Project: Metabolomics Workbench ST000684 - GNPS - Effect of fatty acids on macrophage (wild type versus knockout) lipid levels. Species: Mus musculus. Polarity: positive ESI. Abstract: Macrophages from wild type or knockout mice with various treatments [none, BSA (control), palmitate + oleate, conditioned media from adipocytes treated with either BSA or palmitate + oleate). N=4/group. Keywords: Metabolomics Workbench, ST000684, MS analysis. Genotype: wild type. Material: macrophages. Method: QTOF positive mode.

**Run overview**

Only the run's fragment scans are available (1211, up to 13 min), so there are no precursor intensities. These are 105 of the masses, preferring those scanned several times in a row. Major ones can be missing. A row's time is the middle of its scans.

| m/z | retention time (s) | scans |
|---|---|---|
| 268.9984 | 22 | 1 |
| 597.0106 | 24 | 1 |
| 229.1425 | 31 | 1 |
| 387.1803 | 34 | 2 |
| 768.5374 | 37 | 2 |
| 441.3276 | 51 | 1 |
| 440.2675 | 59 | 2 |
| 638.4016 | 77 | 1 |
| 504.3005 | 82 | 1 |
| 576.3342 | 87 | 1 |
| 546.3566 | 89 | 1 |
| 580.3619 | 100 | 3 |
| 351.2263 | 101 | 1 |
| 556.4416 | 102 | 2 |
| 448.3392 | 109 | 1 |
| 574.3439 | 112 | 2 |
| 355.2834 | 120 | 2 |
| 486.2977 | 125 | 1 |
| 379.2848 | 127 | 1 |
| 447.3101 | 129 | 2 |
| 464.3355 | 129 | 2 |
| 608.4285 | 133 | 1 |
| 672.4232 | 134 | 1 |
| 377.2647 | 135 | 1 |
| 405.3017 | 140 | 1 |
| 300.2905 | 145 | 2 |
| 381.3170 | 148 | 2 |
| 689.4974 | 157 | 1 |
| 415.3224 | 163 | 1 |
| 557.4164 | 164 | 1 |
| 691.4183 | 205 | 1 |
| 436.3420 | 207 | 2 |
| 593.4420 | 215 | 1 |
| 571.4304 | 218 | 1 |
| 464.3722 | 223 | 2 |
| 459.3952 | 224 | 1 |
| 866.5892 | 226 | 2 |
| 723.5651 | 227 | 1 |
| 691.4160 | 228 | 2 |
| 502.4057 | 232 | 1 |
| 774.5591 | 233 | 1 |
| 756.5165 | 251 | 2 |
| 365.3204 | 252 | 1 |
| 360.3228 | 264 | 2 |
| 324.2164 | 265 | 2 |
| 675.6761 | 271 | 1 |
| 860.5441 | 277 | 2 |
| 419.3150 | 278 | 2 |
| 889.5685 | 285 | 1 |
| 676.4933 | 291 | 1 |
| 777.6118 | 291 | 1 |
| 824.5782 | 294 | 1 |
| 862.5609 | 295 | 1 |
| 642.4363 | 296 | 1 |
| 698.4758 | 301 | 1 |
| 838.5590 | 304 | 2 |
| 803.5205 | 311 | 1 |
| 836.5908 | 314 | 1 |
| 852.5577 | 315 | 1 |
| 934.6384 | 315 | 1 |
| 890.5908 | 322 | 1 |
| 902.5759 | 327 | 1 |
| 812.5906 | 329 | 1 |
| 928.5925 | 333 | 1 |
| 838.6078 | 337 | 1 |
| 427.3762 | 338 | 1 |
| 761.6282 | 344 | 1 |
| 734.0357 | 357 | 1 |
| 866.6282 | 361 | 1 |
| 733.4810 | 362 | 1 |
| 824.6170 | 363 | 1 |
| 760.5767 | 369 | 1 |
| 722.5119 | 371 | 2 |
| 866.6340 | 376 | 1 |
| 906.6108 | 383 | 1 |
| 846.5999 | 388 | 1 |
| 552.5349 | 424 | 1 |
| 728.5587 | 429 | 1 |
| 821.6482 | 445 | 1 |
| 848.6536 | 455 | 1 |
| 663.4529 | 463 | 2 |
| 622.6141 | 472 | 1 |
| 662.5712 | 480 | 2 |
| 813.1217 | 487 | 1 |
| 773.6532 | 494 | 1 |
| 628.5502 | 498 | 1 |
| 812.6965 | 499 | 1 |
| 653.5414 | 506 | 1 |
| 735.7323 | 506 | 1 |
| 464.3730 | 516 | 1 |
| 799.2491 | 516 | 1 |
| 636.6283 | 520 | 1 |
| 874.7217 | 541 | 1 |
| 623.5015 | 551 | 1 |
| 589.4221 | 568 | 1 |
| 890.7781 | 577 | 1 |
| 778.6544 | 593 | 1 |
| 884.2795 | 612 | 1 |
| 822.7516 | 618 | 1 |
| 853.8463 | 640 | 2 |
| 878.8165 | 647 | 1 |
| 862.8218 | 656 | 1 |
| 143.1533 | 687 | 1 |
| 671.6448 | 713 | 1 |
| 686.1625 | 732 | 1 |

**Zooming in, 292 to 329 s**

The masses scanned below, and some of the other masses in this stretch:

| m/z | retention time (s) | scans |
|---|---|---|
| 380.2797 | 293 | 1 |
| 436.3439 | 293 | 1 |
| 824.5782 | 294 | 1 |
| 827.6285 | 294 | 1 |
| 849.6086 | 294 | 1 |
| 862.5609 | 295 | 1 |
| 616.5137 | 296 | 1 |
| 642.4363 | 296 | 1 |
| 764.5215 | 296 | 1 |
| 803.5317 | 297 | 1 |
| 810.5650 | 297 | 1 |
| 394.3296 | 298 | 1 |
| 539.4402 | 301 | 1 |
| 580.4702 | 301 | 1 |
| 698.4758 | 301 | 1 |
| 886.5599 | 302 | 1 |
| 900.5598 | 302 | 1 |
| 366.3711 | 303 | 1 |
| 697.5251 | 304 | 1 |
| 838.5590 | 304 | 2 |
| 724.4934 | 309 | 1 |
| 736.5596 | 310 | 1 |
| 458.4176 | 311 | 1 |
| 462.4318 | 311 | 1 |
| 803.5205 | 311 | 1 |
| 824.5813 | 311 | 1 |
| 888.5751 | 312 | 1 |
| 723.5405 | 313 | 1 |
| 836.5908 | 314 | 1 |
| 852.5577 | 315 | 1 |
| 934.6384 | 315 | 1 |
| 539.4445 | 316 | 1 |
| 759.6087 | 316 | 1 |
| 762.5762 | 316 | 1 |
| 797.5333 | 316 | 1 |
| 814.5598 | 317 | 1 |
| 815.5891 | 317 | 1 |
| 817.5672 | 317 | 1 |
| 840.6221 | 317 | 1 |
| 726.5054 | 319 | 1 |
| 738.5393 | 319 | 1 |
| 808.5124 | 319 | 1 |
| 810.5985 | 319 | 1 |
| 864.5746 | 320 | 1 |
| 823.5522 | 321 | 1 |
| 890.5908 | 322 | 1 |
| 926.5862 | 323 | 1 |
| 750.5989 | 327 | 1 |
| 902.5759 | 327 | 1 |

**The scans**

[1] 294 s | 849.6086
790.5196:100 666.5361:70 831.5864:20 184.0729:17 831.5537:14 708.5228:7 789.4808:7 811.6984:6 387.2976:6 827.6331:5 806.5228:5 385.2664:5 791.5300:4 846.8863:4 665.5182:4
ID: Best ion formula, uncertain: C48H86N2O8P+. This ion alone may not settle the call.

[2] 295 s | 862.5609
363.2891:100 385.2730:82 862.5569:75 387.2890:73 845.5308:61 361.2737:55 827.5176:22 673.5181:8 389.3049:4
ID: Likely formula C48H77O10P ([M+NH4]+, ion C48H81NO10P+). Likely class: Glycerophospholipids.
Peak formulas, by exact mass:
- 361.2737 = C23H37O3+
- 363.2891 = C23H39O3+
- 387.2890 = C25H39O3+
- 389.3049 = C25H41O3+
- 827.5176 = C48H76O9P+ (loss of H2O + NH3)
- 845.5308 = C48H78O10P+ (loss of NH3)
- 862.5569 = C48H81NO10P+ precursor

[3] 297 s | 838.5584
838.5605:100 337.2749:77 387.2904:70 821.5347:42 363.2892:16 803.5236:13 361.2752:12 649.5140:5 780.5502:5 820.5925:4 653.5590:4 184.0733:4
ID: Composition C46H81NO10P+; not identified further.
Peak formulas, by exact mass:
- 184.0733 = C5H15NO4P+
- 337.2749 = C21H37O3+
- 361.2752 = C23H37O3+
- 363.2892 = C23H39O3+
- 387.2904 = C25H39O3+
- 780.5502 = C44H79NO8P+ (loss of C2H2O2)
- 803.5236 = C46H76O9P+ (loss of H2O + NH3)
- 821.5347 = C46H78O10P+ (loss of NH3)
- 838.5605 = C46H81NO10P+ precursor

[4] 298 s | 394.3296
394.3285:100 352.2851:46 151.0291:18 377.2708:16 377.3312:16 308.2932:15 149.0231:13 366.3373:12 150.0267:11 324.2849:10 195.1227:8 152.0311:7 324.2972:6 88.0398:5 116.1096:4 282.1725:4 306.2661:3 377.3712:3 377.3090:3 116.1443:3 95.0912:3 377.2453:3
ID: Fragments with one fitting formula: 88.0398 C3H6NO2+.

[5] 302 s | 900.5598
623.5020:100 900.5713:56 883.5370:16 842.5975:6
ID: Fragments are those of a phosphatidylinositol. Mass fits PI 38:6, C47H79O13P, as [M+NH4]+.
Peak formulas, by exact mass:
- 883.5370 = C47H80O13P+ (loss of NH3)

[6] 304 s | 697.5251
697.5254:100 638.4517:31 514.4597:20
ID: Lipid SM 32:1;O2 (C37H75N2O6P, [M+Na]+); chains and positions are not fixed.
Peak formulas, by exact mass:
- 638.4517 = C34H66NNaO6P+ (loss of C3H9N)
- 697.5254 = C37H75N2NaO6P+ precursor

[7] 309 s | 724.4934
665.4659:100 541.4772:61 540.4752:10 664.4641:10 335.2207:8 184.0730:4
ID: Best ion formula, uncertain: C38H72NNaO8P+.

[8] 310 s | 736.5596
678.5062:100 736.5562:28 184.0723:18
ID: Best ion formula, uncertain: C44H71N7NaO+. This scan alone may not settle the call.
Peak formulas, by exact mass:
- 678.5062 = C42H65N5NaO+ (loss of C2H6N2)
- 736.5562 = C44H71N7NaO+ precursor

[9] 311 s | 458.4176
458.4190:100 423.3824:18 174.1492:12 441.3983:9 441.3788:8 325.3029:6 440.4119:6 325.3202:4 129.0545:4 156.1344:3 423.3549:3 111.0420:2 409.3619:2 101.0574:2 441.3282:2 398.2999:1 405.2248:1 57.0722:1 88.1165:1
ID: Best ion formula, uncertain: C27H56NO4+. This scan alone may not settle the call.
Peak formulas, by exact mass:
- 129.0545 = C6H9O3+
- 174.1492 = C9H20NO2+
- 423.3824 = C27H51O3+ (loss of H2O + NH3)
- 440.4119 = C27H54NO3+ (loss of H2O)
- 458.4190 = C27H56NO4+ precursor

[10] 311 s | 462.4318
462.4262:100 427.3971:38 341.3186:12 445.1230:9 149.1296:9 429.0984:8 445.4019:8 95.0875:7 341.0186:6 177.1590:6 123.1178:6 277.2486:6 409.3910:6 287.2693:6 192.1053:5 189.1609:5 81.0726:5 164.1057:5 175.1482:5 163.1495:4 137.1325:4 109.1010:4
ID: Fragments with one fitting formula: 137.1325 C10H17+, 109.1010 C8H13+.

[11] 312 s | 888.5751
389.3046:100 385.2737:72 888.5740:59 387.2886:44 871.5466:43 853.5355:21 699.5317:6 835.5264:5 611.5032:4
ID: Best ion formula, uncertain: C50H83NO10P+.
Peak formulas, by exact mass:
- 385.2737 = C25H37O3+
- 387.2886 = C25H39O3+
- 389.3046 = C25H41O3+
- 835.5264 = C50H76O8P+ (loss of 2 H2O + NH3)
- 853.5355 = C50H78O9P+ (loss of H2O + NH3)
- 871.5466 = C50H80O10P+ (loss of NH3)
- 888.5740 = C50H83NO10P+ precursor

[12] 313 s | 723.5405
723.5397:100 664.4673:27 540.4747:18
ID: A weak lead: SM 34:2;O2, C39H77N2O6P, [M+Na]+.
Peak formulas, by exact mass:
- 664.4673 = C36H68NNaO6P+ (loss of C3H9N)
- 723.5397 = C39H77N2NaO6P+ precursor

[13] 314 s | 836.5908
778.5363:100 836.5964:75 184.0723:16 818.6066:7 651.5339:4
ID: Best ion formula, uncertain: C44H84NO13+. What was isolated is the M+2 isotope of that ion.

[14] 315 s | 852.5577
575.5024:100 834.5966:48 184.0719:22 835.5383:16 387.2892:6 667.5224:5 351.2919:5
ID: Level 3: PI 34:2 | C43H79O13P | [M+NH4]+.
Peak formulas, by exact mass:
- 387.2892 = C25H39O3+
- 575.5024 = C37H67O4+

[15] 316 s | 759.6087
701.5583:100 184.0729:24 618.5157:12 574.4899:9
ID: Candidate ion formulas, none certain: C42H83N2O9+ 0.47.

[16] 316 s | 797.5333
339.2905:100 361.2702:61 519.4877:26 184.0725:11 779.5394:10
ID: Best ion formula, uncertain: C44H78O10P+.
Peak formulas, by exact mass:
- 339.2905 = C21H39O3+
- 519.4877 = C31H68O3P+

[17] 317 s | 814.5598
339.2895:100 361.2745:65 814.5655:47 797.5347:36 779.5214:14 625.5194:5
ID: Likely formula C44H77O10P ([M+NH4]+, ion C44H81NO10P+). Likely class: Glycerophospholipids.
Peak formulas, by exact mass:
- 339.2895 = C21H39O3+
- 361.2745 = C23H37O3+
- 779.5214 = C44H76O9P+ (loss of H2O + NH3)
- 797.5347 = C44H78O10P+ (loss of NH3)
- 814.5655 = C44H81NO10P+ precursor

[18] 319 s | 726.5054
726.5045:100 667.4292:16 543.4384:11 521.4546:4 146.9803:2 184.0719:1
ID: Lipid PC 30:1 (C38H74NO8P, [M+Na]+); chains and positions are not fixed.
Peak formulas, by exact mass:
- 667.4292 = C35H65NaO8P+ (loss of C3H9N)
- 726.5045 = C38H74NNaO8P+ precursor

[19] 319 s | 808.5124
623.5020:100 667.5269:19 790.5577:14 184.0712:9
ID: Lipid: PS 38:6 (C44H74NO10P, [M+H]+).
Peak formulas, by exact mass:
- 667.5269 = C43H71O5+

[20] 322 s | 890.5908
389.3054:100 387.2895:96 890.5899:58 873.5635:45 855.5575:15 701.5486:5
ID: Likely formula C50H81O10P ([M+NH4]+, ion C50H85NO10P+). Likely class: Glycerophospholipids.
Peak formulas, by exact mass:
- 387.2895 = C25H39O3+
- 389.3054 = C25H41O3+
- 855.5575 = C50H80O9P+ (loss of H2O + NH3)
- 873.5635 = C50H82O10P+ (loss of NH3)
- 890.5899 = C50H85NO10P+ precursor

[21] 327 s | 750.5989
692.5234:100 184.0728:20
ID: Candidate ion formulas, none certain: C41H85NO8P+ 0.58. If right, neutral C41H84NO8P, [M+H]+. Under C41H85NO8P+: assigned ions: 692.5234 C37H75NO8P+, 184.0728 C5H15NO4P+.

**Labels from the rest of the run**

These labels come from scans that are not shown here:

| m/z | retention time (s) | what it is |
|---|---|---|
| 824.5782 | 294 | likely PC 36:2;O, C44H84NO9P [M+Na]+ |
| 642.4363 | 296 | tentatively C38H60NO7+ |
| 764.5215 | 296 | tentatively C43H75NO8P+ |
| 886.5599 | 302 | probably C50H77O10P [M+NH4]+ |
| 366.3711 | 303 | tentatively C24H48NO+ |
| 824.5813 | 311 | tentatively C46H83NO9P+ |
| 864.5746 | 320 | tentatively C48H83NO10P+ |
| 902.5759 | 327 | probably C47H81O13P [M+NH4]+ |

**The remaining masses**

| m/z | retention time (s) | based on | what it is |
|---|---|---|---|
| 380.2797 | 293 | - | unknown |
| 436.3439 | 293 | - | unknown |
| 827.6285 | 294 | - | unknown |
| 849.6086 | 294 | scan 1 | tentatively C48H86N2O8P+ |
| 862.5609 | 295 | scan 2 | probably C48H77O10P [M+NH4]+ |
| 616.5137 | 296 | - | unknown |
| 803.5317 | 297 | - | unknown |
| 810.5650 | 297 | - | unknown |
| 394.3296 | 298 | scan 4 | unknown |
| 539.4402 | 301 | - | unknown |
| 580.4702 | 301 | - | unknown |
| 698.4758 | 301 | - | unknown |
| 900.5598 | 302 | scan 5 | PI 38:6, C47H79O13P [M+NH4]+ |
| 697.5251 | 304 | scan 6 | SM 32:1;O2, C37H75N2O6P [M+Na]+ |
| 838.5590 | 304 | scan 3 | C46H81NO10P+ |
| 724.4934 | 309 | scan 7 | tentatively C38H72NNaO8P+ |
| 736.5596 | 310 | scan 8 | tentatively C44H71N7NaO+ |
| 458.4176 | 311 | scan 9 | tentatively C27H56NO4+ |
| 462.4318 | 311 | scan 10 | unknown |
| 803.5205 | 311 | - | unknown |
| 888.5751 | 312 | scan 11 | tentatively C50H83NO10P+ |
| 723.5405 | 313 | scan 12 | tentatively SM 34:2;O2, C39H77N2O6P [M+Na]+ |
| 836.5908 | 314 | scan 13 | perhaps an isotope peak of C44H84NO13+ |
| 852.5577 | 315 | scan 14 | PI 34:2, C43H79O13P [M+NH4]+ |
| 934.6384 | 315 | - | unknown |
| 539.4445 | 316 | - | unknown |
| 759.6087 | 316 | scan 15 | unknown |
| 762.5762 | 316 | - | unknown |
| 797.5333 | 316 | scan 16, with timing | probably [M+H]+ of the molecule that gives 814.5598 (C44H77O10P) |
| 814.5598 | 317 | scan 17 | probably C44H77O10P [M+NH4]+ |
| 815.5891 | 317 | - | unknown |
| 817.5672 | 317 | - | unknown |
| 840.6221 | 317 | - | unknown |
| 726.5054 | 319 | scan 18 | PC 30:1, C38H74NO8P [M+Na]+ |
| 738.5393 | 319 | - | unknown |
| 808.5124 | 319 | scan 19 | PS 38:6, C44H74NO10P [M+H]+ |
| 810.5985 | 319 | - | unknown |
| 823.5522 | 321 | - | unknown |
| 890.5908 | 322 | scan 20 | probably C50H81O10P [M+NH4]+ |
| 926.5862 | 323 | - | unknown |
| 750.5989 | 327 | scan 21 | unknown |

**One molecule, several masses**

- At 317 s, 2 masses probably come from one molecule, C44H77O10P: 814.5598 [M+NH4]+ and 797.5333 [M+H]+.